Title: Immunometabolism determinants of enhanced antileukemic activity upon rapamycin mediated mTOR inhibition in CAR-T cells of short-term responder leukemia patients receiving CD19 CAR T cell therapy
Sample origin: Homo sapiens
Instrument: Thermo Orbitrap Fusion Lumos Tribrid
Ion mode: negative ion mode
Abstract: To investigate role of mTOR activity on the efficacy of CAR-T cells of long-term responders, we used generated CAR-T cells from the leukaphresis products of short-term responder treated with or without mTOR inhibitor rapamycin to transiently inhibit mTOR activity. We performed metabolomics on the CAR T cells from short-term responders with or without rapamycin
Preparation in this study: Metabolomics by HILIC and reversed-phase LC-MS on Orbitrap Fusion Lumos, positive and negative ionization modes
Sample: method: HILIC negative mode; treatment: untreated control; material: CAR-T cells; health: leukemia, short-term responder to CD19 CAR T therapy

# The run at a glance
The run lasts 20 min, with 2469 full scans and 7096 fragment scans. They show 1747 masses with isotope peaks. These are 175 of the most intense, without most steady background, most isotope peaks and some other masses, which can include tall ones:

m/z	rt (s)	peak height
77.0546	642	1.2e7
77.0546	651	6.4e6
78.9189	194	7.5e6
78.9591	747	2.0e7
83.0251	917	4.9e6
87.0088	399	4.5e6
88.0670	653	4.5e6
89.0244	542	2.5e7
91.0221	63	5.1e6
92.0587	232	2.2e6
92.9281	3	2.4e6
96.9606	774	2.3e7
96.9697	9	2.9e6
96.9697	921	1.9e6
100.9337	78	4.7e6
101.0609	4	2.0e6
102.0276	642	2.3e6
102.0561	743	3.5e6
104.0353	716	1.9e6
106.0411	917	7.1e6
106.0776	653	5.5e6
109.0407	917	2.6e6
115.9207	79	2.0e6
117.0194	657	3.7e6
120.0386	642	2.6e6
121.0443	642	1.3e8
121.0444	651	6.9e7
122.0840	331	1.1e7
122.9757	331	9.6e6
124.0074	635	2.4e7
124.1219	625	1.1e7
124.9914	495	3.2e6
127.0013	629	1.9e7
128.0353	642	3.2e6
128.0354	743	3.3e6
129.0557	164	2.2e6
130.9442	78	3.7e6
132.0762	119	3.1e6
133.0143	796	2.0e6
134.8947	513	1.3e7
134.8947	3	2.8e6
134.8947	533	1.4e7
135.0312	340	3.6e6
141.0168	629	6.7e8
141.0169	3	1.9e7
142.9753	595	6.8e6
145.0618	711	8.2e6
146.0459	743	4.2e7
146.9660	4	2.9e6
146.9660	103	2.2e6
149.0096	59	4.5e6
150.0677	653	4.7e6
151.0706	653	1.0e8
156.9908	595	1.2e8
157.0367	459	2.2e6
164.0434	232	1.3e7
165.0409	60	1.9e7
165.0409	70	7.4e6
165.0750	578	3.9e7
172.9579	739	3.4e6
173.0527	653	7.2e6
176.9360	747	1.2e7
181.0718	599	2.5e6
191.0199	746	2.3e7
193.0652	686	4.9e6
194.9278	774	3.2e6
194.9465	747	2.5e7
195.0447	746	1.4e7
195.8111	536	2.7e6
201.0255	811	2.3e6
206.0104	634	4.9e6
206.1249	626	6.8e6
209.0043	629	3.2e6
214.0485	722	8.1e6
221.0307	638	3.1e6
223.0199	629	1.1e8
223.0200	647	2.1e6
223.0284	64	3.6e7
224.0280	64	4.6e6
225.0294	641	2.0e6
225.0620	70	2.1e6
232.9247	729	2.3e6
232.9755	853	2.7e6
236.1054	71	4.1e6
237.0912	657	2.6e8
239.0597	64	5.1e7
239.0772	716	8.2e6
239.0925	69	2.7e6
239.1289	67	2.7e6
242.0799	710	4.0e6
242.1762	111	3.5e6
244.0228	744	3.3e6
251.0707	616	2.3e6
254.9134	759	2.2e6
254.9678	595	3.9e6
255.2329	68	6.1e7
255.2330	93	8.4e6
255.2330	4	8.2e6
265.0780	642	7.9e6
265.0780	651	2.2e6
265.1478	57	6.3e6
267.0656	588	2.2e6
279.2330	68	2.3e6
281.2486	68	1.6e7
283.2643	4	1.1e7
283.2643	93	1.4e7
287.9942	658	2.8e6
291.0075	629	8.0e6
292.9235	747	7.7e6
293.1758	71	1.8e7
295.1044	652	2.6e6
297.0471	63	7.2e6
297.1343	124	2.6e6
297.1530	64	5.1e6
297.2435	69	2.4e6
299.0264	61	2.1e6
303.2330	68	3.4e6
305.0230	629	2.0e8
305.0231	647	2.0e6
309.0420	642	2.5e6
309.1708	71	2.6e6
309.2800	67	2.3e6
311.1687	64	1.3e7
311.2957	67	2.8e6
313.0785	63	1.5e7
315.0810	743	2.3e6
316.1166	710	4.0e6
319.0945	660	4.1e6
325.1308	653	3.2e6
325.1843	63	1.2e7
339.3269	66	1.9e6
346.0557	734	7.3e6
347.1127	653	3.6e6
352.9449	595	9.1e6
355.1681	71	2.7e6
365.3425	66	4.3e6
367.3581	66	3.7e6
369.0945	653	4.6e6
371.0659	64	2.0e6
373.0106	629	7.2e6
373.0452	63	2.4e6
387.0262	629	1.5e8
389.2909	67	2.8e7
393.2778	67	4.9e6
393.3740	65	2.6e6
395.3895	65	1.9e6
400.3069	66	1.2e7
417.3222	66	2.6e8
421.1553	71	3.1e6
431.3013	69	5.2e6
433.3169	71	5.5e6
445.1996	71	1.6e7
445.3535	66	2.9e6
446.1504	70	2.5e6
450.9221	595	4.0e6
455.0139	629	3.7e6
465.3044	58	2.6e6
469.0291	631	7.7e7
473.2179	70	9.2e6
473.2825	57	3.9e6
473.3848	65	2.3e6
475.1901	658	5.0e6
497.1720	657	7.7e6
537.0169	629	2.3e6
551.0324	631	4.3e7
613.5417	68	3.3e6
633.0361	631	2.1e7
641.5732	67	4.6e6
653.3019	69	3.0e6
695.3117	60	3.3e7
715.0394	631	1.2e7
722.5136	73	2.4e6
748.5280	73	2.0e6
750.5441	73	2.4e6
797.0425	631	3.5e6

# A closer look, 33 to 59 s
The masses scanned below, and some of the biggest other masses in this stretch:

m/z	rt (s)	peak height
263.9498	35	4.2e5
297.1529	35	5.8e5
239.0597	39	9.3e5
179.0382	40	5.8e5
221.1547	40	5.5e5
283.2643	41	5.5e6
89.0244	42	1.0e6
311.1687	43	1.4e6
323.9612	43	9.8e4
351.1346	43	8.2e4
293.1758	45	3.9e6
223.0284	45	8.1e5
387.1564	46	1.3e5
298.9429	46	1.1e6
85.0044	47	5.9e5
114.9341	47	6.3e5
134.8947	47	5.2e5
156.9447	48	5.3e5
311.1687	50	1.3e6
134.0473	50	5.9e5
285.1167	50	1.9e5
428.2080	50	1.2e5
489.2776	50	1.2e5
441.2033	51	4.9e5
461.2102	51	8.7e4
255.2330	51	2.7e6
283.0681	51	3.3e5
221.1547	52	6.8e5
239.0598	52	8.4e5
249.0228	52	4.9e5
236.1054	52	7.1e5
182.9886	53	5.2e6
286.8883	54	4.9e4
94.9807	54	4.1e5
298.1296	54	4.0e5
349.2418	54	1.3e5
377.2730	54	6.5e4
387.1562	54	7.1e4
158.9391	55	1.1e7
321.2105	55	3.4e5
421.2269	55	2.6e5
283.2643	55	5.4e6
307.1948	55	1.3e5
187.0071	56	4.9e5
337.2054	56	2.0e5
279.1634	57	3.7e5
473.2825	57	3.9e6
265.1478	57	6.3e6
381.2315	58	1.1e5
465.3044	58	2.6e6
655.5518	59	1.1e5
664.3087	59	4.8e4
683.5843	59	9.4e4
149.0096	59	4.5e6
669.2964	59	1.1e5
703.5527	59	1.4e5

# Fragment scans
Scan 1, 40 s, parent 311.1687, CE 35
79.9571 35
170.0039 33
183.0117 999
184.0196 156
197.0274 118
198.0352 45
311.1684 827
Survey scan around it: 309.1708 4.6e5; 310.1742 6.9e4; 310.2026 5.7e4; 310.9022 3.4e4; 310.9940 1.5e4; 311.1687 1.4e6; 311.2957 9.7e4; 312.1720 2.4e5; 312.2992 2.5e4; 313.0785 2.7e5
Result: Likely formula C17H28O3S ([M-H]-, ion C17H27O3S-). Likely class: Benzene and substituted derivatives.
Annotated peaks:
311.1684 = C17H27O3S- precursor
197.0274 = C9H9O3S-
184.0196 = C8H8O3S-•
183.0117 = C8H7O3S-
Ranked candidates for C17H28O3S [M-H]-:
4-undecan-3-ylbenzenesulfonic acid, CCCCCCCCC(CC)c1ccc(S(=O)(=O)O)cc1 (0.13)
4-undecan-6-ylbenzenesulfonic acid, CCCCCC(CCCCC)c1ccc(S(=O)(=O)O)cc1 (0.11)
C11-LAS, CCCCCCC(CCCC)c1ccc(S(=O)(=O)O)cc1 (0.07)
4-undecan-2-ylbenzenesulfonic acid, CCCCCCCCCC(C)c1ccc(S(=O)(=O)O)cc1 (0.07)
not listed (0.62)

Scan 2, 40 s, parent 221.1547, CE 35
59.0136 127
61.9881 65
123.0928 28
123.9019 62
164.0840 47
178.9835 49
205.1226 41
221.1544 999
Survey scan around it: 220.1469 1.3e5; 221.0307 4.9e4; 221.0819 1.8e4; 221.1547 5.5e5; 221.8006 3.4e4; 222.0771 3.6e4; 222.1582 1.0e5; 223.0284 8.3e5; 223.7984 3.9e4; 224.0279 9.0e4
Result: Ion formula C14H21O2-; adduct and structure open.
Annotated peaks:
221.1544 = C14H21O2- precursor
205.1226 = C13H17O2- loss of CH4
164.0840 = C10H12O2-•
59.0136 = C2H3O2-

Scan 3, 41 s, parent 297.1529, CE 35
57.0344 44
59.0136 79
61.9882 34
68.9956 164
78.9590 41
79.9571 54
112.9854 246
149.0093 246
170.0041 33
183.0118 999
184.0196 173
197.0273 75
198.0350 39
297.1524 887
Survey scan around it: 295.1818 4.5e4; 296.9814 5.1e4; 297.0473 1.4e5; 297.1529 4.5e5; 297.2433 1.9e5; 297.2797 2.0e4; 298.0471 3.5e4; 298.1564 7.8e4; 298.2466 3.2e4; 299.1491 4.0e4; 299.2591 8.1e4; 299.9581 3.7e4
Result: Likely formula C16H26O3S ([M-H]-, ion C16H25O3S-).
Annotated peaks:
297.1524 = C16H25O3S- precursor
197.0273 = C9H9O3S-
184.0196 = C8H8O3S-•
183.0118 = C8H7O3S-
59.0136 = C2H3O2-
57.0344 = C3H5O-

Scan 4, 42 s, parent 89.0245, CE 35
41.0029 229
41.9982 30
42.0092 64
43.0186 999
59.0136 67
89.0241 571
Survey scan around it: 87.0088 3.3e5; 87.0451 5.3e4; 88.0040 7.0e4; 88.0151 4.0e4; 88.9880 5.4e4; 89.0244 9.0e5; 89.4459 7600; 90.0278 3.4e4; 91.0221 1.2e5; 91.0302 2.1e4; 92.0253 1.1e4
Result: Ion formula C3H5O3-; adduct and structure open.
Annotated peaks:
89.0241 = C3H5O3- precursor
59.0136 = C2H3O2- loss of CH2O
43.0186 = C2H3O- loss of CH2O2
41.0029 = C2HO- loss of CH4O2

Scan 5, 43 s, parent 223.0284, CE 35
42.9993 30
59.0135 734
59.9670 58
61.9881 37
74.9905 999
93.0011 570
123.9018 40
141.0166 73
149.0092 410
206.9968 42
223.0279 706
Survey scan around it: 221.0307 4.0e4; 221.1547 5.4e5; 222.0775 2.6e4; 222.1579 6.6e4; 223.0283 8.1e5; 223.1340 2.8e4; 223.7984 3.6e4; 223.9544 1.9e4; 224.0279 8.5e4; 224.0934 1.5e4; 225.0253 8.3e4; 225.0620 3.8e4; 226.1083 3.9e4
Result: Formula only (level 4): ion C7H11O6S-; adduct uncertain.
Annotated peaks:
223.0279 = C7H11O6S- precursor
206.9968 = C6H7O6S- loss of CH4
149.0092 = C4H5O6- loss of C3H6S
93.0011 = C2H5O2S-
74.9905 = C2H3OS-
59.0135 = C2H3O2-

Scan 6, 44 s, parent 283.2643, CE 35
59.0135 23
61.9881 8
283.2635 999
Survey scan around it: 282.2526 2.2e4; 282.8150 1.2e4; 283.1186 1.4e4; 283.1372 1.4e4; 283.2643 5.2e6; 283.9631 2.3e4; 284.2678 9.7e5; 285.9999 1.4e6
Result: Ion formula C18H35O2-; adduct and structure open.
Annotated peaks:
283.2635 = C18H35O2- precursor
59.0135 = C2H3O2-

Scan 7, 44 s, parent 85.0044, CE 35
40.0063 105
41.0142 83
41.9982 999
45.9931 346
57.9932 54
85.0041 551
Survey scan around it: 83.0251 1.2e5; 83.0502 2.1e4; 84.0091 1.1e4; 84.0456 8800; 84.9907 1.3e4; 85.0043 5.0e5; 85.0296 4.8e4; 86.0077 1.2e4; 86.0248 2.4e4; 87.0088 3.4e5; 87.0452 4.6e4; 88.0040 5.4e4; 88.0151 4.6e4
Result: Ion formula C2HN2O2-; adduct and structure open.
Annotated peaks:
85.0041 = C2HN2O2- precursor
57.9932 = CNO2- loss of HCN
41.9982 = CNO- loss of HNCO

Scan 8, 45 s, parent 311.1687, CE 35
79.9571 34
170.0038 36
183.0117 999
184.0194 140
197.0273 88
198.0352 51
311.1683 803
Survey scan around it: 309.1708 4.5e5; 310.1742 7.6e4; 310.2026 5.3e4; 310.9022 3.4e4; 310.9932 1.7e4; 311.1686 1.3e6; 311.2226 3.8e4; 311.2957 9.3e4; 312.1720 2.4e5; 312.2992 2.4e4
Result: Likely formula C17H28O3S ([M-H]-, ion C17H27O3S-).
Annotated peaks:
311.1683 = C17H27O3S- precursor
197.0273 = C9H9O3S-
184.0194 = C8H8O3S-•
183.0117 = C8H7O3S-
Ranked candidates for C17H28O3S [M-H]-:
4-undecan-3-ylbenzenesulfonic acid, CCCCCCCCC(CC)c1ccc(S(=O)(=O)O)cc1 (0.13)
4-undecan-6-ylbenzenesulfonic acid, CCCCCC(CCCCC)c1ccc(S(=O)(=O)O)cc1 (0.11)
C11-LAS, CCCCCCC(CCCC)c1ccc(S(=O)(=O)O)cc1 (0.07)
4-undecan-2-ylbenzenesulfonic acid, CCCCCCCCCC(C)c1ccc(S(=O)(=O)O)cc1 (0.07)
not listed (0.62)

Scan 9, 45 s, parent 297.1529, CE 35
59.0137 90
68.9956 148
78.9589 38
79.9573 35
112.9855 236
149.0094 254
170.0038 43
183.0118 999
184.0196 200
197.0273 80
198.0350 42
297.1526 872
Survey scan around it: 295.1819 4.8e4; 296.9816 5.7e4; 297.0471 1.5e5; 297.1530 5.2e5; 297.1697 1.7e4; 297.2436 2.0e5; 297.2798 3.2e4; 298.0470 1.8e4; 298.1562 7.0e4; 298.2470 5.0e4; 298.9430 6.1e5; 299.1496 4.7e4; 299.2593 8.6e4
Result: Likely formula C16H26O3S ([M-H]-, ion C16H25O3S-). Likely class: Benzene and substituted derivatives.
Annotated peaks:
297.1526 = C16H25O3S- precursor
197.0273 = C9H9O3S-
184.0196 = C8H8O3S-•
183.0118 = C8H7O3S-
59.0137 = C2H3O2-

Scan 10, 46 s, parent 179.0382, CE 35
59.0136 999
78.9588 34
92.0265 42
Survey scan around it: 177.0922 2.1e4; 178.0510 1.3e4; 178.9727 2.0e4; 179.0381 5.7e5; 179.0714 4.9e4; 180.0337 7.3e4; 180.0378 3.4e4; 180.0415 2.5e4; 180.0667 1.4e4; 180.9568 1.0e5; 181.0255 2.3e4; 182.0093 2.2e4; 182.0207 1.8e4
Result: Formula C6H12O4S ([M-H]-), rings plus double bonds: 1. No structure assigned.
Annotated peaks:
59.0136 = C2H3O2-

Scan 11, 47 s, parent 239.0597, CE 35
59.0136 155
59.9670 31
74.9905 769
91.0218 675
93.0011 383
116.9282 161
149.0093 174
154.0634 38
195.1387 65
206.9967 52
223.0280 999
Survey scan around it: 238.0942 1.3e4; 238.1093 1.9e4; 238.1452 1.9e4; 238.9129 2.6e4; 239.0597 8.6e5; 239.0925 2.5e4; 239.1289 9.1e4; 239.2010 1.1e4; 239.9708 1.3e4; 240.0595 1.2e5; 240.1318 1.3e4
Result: Ion C8H15O6S-; neutral C8H16O6S, RDBE 1; structure open.
Annotated peaks:
223.0280 = C7H11O6S- loss of CH4
149.0093 = C4H5O6- loss of C4H10S
93.0011 = C2H5O2S-
91.0218 = C3H7OS-
74.9905 = C2H3OS-
59.0136 = C2H3O2-

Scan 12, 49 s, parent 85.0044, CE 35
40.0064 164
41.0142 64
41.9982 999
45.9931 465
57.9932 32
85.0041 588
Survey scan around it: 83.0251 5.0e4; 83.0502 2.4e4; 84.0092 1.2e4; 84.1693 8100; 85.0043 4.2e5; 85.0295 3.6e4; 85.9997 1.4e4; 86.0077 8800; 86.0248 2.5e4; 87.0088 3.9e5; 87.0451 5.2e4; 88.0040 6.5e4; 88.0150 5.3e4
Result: Ion formula C2HN2O2-; adduct and structure open.
Annotated peaks:
85.0041 = C2HN2O2- precursor
41.9982 = CNO- loss of HNCO

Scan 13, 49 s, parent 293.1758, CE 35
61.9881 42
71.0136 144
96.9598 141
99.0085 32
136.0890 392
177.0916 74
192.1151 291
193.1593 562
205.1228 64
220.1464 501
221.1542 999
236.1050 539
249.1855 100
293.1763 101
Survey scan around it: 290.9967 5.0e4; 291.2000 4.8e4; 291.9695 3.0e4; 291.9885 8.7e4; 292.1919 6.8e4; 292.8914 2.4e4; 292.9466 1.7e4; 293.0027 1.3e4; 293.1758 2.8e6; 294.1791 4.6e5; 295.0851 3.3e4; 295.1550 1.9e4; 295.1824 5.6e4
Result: The ion is best explained as C17H25O4-.
Annotated peaks:
293.1763 = C17H25O4- precursor
249.1855 = C16H25O2- loss of CO2
236.1050 = C13H16O4-•
221.1542 = C14H21O2- loss of C3H4O2
220.1464 = C14H20O2-•
205.1228 = C13H17O2- loss of C4H8O2
193.1593 = C13H21O-
192.1151 = C12H16O2-•
177.0916 = C11H13O2-
136.0890 = C9H12O-•
71.0136 = C3H3O2-

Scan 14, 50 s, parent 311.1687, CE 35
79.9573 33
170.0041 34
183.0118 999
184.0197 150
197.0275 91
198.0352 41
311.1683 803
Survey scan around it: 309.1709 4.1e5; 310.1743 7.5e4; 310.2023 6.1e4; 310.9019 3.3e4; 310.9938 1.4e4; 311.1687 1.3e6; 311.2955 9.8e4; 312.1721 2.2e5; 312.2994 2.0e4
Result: Likely formula C17H28O3S ([M-H]-, ion C17H27O3S-).
Annotated peaks:
311.1683 = C17H27O3S- precursor
197.0275 = C9H9O3S-
184.0197 = C8H8O3S-•
183.0118 = C8H7O3S-
Ranked candidates for C17H28O3S [M-H]-:
4-undecan-3-ylbenzenesulfonic acid, CCCCCCCCC(CC)c1ccc(S(=O)(=O)O)cc1 (0.13)
4-undecan-6-ylbenzenesulfonic acid, CCCCCC(CCCCC)c1ccc(S(=O)(=O)O)cc1 (0.11)
C11-LAS, CCCCCCC(CCCC)c1ccc(S(=O)(=O)O)cc1 (0.07)
4-undecan-2-ylbenzenesulfonic acid, CCCCCCCCCC(C)c1ccc(S(=O)(=O)O)cc1 (0.07)
not listed (0.62)

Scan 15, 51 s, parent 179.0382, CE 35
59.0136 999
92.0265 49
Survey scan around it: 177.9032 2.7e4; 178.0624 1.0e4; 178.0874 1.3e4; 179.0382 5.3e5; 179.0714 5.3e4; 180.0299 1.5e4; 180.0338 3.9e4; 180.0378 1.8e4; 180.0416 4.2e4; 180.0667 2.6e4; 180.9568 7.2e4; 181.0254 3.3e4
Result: Formula C6H12O4S ([M-H]-), rings plus double bonds: 1. No structure assigned.
Annotated peaks:
59.0136 = C2H3O2-

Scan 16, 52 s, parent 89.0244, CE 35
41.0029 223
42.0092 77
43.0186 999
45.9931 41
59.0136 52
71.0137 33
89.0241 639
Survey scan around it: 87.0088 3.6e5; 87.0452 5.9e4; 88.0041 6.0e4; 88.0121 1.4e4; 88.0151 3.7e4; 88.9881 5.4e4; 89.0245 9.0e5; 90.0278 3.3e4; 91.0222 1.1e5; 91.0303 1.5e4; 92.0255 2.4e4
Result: Ion formula C3H5O3-; adduct and structure open.
Annotated peaks:
89.0241 = C3H5O3- precursor
59.0136 = C2H3O2- loss of CH2O
43.0186 = C2H3O- loss of CH2O2
41.0029 = C2HO- loss of CH4O2

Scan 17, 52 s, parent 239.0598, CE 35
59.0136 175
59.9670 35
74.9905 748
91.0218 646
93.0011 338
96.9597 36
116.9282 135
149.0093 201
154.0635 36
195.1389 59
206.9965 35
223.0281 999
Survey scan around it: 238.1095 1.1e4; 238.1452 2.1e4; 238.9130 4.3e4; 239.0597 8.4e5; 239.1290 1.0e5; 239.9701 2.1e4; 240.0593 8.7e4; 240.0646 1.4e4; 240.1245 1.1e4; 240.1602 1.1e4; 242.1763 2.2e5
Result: Best formula C8H16O6S as [M-H]-; not identified further.
Annotated peaks:
223.0281 = C7H11O6S- loss of CH4
149.0093 = C4H5O6- loss of C4H10S
93.0011 = C2H5O2S-
91.0218 = C3H7OS-
74.9905 = C2H3OS-
59.0136 = C2H3O2-

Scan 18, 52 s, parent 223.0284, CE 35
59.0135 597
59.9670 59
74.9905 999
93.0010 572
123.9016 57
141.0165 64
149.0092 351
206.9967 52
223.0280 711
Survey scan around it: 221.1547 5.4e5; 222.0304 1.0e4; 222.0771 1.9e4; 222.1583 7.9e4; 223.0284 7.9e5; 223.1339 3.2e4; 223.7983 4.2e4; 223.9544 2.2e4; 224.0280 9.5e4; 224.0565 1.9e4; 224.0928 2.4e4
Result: Precursor ion composition C7H11O6S-; no structure assigned.
Annotated peaks:
223.0280 = C7H11O6S- precursor
206.9967 = C6H7O6S- loss of CH4
149.0092 = C4H5O6- loss of C3H6S
93.0010 = C2H5O2S-
74.9905 = C2H3OS-
59.0135 = C2H3O2-

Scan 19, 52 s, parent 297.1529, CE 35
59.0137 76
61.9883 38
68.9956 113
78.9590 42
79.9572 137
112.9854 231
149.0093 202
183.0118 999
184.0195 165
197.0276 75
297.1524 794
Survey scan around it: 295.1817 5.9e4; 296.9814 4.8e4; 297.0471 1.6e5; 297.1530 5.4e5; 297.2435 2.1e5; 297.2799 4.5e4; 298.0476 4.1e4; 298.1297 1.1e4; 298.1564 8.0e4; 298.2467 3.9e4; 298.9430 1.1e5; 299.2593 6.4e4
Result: Likely formula C16H26O3S ([M-H]-, ion C16H25O3S-).
Annotated peaks:
297.1524 = C16H25O3S- precursor
197.0276 = C9H9O3S-
184.0195 = C8H8O3S-•
183.0118 = C8H7O3S-
59.0137 = C2H3O2-

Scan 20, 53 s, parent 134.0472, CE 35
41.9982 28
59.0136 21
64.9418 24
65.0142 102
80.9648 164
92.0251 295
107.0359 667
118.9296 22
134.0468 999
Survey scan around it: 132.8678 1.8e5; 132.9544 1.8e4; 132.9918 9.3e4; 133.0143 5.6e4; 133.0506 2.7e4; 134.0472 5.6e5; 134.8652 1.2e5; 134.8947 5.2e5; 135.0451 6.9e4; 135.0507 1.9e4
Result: [M-H]- of C5H5N5; probably Adenine, Nc1nc[nH]c2ncnc1-2 or a near isomer.
Annotated peaks:
134.0468 = C5H4N5- precursor
107.0359 = C4H3N4- loss of HCN
92.0251 = C4H2N3- loss of CH2N2
65.0142 = C3HN2- loss of C2H3N3
Ranked candidates for C5H5N5 [M-H]-:
Adenine, Nc1nc[nH]c2ncnc1-2 (0.46)
not listed (0.54)

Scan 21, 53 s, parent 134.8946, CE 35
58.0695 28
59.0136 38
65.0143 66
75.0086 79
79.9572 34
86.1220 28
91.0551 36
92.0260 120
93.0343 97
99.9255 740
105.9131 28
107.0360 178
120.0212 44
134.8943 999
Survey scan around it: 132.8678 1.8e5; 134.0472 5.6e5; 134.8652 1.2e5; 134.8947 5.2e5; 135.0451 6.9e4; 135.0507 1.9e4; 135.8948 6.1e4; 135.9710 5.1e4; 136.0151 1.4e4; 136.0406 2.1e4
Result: No formula scored well. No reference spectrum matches.

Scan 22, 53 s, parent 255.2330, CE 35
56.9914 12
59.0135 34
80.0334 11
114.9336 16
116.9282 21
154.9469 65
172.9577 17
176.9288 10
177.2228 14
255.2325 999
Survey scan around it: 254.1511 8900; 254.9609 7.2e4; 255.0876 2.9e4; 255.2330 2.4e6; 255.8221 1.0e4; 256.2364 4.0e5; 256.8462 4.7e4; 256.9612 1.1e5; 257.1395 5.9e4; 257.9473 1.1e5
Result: Best ion formula, uncertain: C16H31O2-.

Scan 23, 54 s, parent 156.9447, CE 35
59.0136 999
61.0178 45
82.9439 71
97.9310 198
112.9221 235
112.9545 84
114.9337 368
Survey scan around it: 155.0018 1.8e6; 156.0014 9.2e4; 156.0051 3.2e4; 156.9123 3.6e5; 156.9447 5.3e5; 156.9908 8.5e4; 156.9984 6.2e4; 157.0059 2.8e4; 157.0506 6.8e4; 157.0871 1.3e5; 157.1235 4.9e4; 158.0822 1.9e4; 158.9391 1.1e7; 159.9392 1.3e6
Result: Reads as nickel adduct ion (NiC5H2NNa-). The spectrum may be mixed.

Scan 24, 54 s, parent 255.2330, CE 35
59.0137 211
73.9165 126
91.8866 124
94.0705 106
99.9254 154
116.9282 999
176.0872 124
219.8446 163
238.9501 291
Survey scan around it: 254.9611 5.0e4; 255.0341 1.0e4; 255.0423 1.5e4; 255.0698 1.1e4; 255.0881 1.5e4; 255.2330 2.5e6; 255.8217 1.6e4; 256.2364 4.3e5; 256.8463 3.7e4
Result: Likely formula C16H32O2 ([M-H]-, ion C16H31O2-). Much of the strong signal is not assigned to this ion.

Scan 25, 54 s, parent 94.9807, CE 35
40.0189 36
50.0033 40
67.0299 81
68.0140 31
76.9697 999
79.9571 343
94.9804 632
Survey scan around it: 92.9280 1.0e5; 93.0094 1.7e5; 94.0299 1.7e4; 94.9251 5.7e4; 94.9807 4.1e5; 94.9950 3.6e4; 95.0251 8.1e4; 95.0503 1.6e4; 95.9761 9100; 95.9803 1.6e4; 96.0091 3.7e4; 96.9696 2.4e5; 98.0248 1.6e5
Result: Reads as inorganic or metal-containing ion.

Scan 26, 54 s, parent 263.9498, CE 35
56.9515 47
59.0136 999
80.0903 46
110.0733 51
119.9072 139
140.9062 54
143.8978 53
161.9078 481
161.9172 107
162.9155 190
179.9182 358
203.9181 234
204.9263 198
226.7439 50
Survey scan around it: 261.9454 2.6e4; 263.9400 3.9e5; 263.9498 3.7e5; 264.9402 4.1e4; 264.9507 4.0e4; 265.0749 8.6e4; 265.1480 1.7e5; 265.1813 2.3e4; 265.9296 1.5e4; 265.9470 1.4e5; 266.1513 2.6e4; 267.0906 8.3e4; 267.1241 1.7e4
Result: Reads as inorganic or metal-containing ion. The spectrum may be mixed.

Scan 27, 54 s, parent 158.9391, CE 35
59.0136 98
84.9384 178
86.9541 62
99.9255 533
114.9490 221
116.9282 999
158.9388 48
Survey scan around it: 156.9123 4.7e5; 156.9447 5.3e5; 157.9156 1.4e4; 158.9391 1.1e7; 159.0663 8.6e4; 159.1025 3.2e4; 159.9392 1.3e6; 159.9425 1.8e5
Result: Reads as inorganic or metal-containing ion.

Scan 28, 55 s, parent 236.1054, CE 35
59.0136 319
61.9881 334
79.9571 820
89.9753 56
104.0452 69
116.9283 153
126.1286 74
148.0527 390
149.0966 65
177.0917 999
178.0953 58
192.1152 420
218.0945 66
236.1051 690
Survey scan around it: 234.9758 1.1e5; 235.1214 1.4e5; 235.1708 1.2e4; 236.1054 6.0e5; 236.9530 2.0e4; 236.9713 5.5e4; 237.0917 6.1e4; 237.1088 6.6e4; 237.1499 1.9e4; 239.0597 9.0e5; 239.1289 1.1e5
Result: Neutral losses: CO2 to 192.1152. Fragments with one fitting formula: 126.1286 C8H16N-, 59.0136 C2H3O2-. No formula scored well. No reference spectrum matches.

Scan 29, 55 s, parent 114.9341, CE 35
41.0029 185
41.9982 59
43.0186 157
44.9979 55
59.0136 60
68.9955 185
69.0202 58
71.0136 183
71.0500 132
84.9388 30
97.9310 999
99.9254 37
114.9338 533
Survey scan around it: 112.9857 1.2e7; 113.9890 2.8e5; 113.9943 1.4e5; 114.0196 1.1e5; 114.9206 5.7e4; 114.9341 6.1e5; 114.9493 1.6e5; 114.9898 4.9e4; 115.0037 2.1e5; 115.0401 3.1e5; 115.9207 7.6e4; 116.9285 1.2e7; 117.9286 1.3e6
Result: No formula scored well. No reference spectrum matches. The spectrum may be mixed.

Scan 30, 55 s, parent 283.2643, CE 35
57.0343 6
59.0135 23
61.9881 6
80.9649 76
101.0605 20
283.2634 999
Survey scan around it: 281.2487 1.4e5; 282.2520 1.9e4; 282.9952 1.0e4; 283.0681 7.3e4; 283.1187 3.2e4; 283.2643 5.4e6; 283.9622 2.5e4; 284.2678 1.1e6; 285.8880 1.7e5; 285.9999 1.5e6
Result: Likely formula C18H36O2 ([M-H]-, ion C18H35O2-).

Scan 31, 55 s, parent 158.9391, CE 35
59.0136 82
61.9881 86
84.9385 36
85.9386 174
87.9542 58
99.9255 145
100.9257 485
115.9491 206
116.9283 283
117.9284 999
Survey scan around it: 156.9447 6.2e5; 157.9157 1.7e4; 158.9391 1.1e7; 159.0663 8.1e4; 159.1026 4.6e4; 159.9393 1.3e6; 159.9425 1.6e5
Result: Reads as inorganic or metal-containing ion.

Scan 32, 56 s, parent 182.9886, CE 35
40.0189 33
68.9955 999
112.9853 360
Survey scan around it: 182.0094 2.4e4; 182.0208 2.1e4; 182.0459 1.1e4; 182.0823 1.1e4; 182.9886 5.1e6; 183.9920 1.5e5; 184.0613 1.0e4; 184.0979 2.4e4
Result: Ion formula C3HF6O2-; adduct and structure open.
Annotated peaks:
112.9853 = C2F3O2- loss of CHF3
68.9955 = CF3-

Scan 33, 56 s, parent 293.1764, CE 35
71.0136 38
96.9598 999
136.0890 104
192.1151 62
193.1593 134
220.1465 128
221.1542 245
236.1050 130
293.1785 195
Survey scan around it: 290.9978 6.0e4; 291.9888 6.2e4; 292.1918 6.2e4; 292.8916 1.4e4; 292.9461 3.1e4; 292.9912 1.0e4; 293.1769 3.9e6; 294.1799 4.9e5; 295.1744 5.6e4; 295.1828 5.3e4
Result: Likely formula C14H30O4S ([M-H]-, ion C14H29O4S-).
Annotated peaks:
293.1785 = C14H29O4S- precursor
221.1542 = C14H21O2-
193.1593 = C13H21O-
136.0890 = C9H12O-•
96.9598 = HO4S-
Ranked candidates for C14H30O4S [M-H]-:
Myristyl sulfate, CCCCCCCCCCCCCCOS(=O)(=O)O (0.14)
sodium-tetradecyl-sulfate, CCCCC(CC)CCC(CC(C)C)OS(=O)(=O)O (0.13)
not listed (0.73)

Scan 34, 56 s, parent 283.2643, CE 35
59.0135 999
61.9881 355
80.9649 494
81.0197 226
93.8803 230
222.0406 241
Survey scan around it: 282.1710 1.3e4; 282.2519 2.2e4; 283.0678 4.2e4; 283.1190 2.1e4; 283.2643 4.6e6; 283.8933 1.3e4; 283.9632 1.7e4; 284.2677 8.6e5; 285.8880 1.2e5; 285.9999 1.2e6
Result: Ion formula C18H35O2-; adduct and structure open. Much of the strong signal is not assigned to this ion.

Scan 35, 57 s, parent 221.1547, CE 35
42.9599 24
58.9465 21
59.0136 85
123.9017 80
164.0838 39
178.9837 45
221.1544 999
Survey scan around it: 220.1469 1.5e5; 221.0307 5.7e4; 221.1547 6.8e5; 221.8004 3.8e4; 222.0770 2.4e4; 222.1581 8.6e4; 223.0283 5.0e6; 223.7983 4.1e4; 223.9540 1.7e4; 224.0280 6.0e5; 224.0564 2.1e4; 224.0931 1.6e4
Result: Likely formula C14H22O2 ([M-H]-, ion C14H21O2-).

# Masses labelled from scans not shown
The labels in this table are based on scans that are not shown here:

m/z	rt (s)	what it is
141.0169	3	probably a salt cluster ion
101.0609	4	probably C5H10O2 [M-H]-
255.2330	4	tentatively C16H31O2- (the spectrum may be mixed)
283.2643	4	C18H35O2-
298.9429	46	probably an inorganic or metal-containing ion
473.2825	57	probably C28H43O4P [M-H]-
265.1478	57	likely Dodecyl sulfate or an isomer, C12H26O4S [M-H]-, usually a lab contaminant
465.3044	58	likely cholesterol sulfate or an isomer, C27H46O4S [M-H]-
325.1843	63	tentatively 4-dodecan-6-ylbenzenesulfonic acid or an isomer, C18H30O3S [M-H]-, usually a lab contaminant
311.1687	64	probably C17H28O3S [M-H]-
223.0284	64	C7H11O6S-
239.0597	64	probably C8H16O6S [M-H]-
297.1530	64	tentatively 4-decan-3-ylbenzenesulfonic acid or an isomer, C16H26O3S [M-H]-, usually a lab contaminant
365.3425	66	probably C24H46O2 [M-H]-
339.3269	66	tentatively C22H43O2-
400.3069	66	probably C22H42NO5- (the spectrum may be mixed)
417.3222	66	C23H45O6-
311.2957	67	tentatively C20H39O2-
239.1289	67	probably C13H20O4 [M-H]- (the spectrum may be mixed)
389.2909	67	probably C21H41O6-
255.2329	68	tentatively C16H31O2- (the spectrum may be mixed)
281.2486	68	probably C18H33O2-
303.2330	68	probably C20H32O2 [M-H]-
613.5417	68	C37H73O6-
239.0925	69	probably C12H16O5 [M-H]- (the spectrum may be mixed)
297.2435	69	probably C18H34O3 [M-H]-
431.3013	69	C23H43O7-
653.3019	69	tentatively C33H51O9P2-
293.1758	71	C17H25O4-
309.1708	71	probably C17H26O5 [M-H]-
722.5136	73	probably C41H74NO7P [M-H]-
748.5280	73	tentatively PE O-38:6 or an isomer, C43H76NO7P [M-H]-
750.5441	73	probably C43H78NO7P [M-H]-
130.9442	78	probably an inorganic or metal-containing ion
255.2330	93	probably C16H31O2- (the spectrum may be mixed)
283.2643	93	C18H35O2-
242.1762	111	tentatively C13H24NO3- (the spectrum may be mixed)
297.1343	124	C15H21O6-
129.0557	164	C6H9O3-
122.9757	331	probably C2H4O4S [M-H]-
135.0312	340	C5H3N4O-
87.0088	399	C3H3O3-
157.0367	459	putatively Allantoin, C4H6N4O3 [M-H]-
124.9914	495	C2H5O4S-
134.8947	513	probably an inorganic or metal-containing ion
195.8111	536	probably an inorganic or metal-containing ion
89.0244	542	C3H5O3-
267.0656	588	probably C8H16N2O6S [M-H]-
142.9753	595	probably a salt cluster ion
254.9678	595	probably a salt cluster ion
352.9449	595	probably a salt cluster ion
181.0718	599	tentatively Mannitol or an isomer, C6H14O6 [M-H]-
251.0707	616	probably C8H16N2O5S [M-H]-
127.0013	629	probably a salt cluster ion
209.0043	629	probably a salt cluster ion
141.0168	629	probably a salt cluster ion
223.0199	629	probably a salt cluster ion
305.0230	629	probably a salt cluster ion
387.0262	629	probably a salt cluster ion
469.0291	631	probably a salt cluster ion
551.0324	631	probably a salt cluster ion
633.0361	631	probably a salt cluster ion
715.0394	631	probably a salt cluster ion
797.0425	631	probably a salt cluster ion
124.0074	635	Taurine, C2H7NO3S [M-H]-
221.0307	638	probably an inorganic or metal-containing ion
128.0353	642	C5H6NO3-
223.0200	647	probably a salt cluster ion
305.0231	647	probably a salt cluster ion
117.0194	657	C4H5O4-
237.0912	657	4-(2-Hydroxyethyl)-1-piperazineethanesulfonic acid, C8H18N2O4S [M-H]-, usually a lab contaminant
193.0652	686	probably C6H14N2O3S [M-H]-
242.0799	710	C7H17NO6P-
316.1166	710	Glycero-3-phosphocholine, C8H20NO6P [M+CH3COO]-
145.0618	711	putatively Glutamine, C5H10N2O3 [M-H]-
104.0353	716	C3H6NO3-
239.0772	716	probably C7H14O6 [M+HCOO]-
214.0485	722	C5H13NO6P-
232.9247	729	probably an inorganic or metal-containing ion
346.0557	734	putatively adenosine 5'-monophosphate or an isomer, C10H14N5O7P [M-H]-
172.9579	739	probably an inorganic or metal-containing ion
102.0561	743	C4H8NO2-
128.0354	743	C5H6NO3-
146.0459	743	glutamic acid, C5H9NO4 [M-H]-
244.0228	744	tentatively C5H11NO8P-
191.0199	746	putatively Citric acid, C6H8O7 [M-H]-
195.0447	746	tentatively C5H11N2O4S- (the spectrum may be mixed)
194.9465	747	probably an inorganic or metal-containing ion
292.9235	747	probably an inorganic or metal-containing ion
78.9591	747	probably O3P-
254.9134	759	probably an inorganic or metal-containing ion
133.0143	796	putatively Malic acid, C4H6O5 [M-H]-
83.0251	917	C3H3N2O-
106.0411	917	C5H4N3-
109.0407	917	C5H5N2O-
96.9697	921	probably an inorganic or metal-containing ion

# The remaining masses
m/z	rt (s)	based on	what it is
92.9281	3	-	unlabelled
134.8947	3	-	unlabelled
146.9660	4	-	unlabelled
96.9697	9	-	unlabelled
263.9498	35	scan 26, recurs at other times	probably an inorganic or metal-containing ion (perhaps background, or a peak's tail)
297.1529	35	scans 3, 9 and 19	probably C16H26O3S [M-H]-
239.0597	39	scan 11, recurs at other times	C8H15O6S- (perhaps background, or a peak's tail)
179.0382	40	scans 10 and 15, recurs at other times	probably C6H12O4S [M-H]- (perhaps background, or a peak's tail)
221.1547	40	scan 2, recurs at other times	C14H21O2- (perhaps background, or a peak's tail)
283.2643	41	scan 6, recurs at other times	C18H35O2- (perhaps background, or a peak's tail)
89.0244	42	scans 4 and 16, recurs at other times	C3H5O3- (perhaps background, or a peak's tail)
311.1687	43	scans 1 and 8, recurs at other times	probably C17H28O3S [M-H]- (perhaps background, or a peak's tail)
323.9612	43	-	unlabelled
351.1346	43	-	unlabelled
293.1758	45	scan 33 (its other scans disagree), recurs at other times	probably C14H30O4S [M-H]- (perhaps background, or a peak's tail)
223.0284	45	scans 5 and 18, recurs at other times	C7H11O6S- (perhaps background, or a peak's tail)
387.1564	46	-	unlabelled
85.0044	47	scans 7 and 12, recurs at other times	C2HN2O2- (perhaps background, or a peak's tail)
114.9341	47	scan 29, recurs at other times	unlabelled (perhaps background, or a peak's tail)
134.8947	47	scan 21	unlabelled
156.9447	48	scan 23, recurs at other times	probably a nickel adduct ion (perhaps background, or a peak's tail)
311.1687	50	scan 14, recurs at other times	probably C17H28O3S [M-H]- (perhaps background, or a peak's tail)
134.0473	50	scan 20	likely Adenine or an isomer, C5H5N5 [M-H]-
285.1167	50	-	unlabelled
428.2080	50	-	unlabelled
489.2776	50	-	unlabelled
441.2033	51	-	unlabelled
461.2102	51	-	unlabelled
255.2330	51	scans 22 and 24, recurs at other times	probably C16H32O2 [M-H]- (the spectrum may be mixed) (perhaps background, or a peak's tail)
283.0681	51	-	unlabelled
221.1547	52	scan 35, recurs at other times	probably C14H22O2 [M-H]- (perhaps background, or a peak's tail)
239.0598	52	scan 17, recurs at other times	probably C8H16O6S [M-H]- (perhaps background, or a peak's tail)
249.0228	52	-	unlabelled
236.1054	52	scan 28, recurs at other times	unlabelled (perhaps background, or a peak's tail)
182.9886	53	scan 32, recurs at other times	C3HF6O2- (perhaps background, or a peak's tail)
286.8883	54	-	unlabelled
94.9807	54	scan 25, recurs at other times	probably an inorganic or metal-containing ion (perhaps background, or a peak's tail)
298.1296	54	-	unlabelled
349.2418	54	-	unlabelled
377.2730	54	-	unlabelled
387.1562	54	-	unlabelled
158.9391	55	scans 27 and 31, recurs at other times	probably an inorganic or metal-containing ion (perhaps background, or a peak's tail)
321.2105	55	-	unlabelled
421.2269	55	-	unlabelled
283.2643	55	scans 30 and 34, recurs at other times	probably C18H36O2 [M-H]- (perhaps background, or a peak's tail)
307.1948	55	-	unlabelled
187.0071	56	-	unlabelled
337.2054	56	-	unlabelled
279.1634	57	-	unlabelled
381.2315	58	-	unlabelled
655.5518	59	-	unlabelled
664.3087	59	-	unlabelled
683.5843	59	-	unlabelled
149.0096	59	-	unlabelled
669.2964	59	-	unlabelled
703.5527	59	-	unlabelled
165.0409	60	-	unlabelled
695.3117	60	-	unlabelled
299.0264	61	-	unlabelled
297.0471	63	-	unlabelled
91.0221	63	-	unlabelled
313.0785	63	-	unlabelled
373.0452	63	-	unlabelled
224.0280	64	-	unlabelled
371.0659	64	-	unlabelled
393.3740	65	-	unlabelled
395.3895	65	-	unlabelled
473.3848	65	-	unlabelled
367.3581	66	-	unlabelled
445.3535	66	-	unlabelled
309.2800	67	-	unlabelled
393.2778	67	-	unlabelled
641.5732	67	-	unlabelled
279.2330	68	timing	probably [M-H-H2O]- of the molecule that gives 297.2435 (C18H34O3)
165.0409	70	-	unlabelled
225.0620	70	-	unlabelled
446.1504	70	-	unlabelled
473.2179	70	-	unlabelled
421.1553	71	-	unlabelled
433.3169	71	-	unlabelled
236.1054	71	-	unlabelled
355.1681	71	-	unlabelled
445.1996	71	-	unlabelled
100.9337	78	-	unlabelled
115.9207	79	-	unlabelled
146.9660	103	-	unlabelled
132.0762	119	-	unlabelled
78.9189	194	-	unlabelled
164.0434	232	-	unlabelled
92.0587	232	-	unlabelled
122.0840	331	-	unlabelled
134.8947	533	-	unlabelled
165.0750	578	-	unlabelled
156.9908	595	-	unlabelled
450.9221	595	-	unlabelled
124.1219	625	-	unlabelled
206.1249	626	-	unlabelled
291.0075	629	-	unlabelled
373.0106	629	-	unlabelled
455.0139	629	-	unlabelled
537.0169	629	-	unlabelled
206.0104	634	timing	probably [M-H+CH3COONa]- of the molecule that gives 124.0074 (Taurine)
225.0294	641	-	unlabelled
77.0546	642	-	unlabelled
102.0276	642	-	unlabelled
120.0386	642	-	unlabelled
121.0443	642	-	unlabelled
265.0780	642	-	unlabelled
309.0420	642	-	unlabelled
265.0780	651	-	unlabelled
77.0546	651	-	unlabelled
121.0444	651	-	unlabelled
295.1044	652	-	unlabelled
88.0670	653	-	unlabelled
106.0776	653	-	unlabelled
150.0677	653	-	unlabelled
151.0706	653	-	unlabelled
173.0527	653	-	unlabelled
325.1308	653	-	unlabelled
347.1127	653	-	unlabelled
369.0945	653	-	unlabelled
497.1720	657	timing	probably [2M+Na-2H]- of the molecule that gives 237.0912 (C8H18N2O4S), usually a lab contaminant
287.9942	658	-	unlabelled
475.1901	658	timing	probably [2M-H]- of the molecule that gives 237.0912 (C8H18N2O4S), usually a lab contaminant
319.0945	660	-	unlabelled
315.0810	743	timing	probably [2M+Na-2H]- of the molecule that gives 146.0459 (glutamic acid)
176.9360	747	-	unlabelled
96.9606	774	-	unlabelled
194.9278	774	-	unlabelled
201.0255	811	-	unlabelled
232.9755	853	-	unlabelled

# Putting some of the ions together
- At 69 s, 2 masses probably come from one molecule, C18H34O3: 297.2435 [M-H]- and 279.2330 [M-H-H2O]-.
- At 635 s, 2 masses probably come from one molecule, Taurine (C2H7NO3S): 124.0074 [M-H]- and 206.0104 [M-H+CH3COONa]-.
- At 657 s, 3 masses probably come from one molecule, 4-(2-Hydroxyethyl)-1-piperazineethanesulfonic acid (C8H18N2O4S), usually a lab contaminant: 237.0912 [M-H]-, 475.1901 [2M-H]- and 497.1720 [2M+Na-2H]-.
- At 743 s, 2 masses probably come from one molecule, glutamic acid (C5H9NO4): 146.0459 [M-H]- and 315.0810 [2M+Na-2H]-.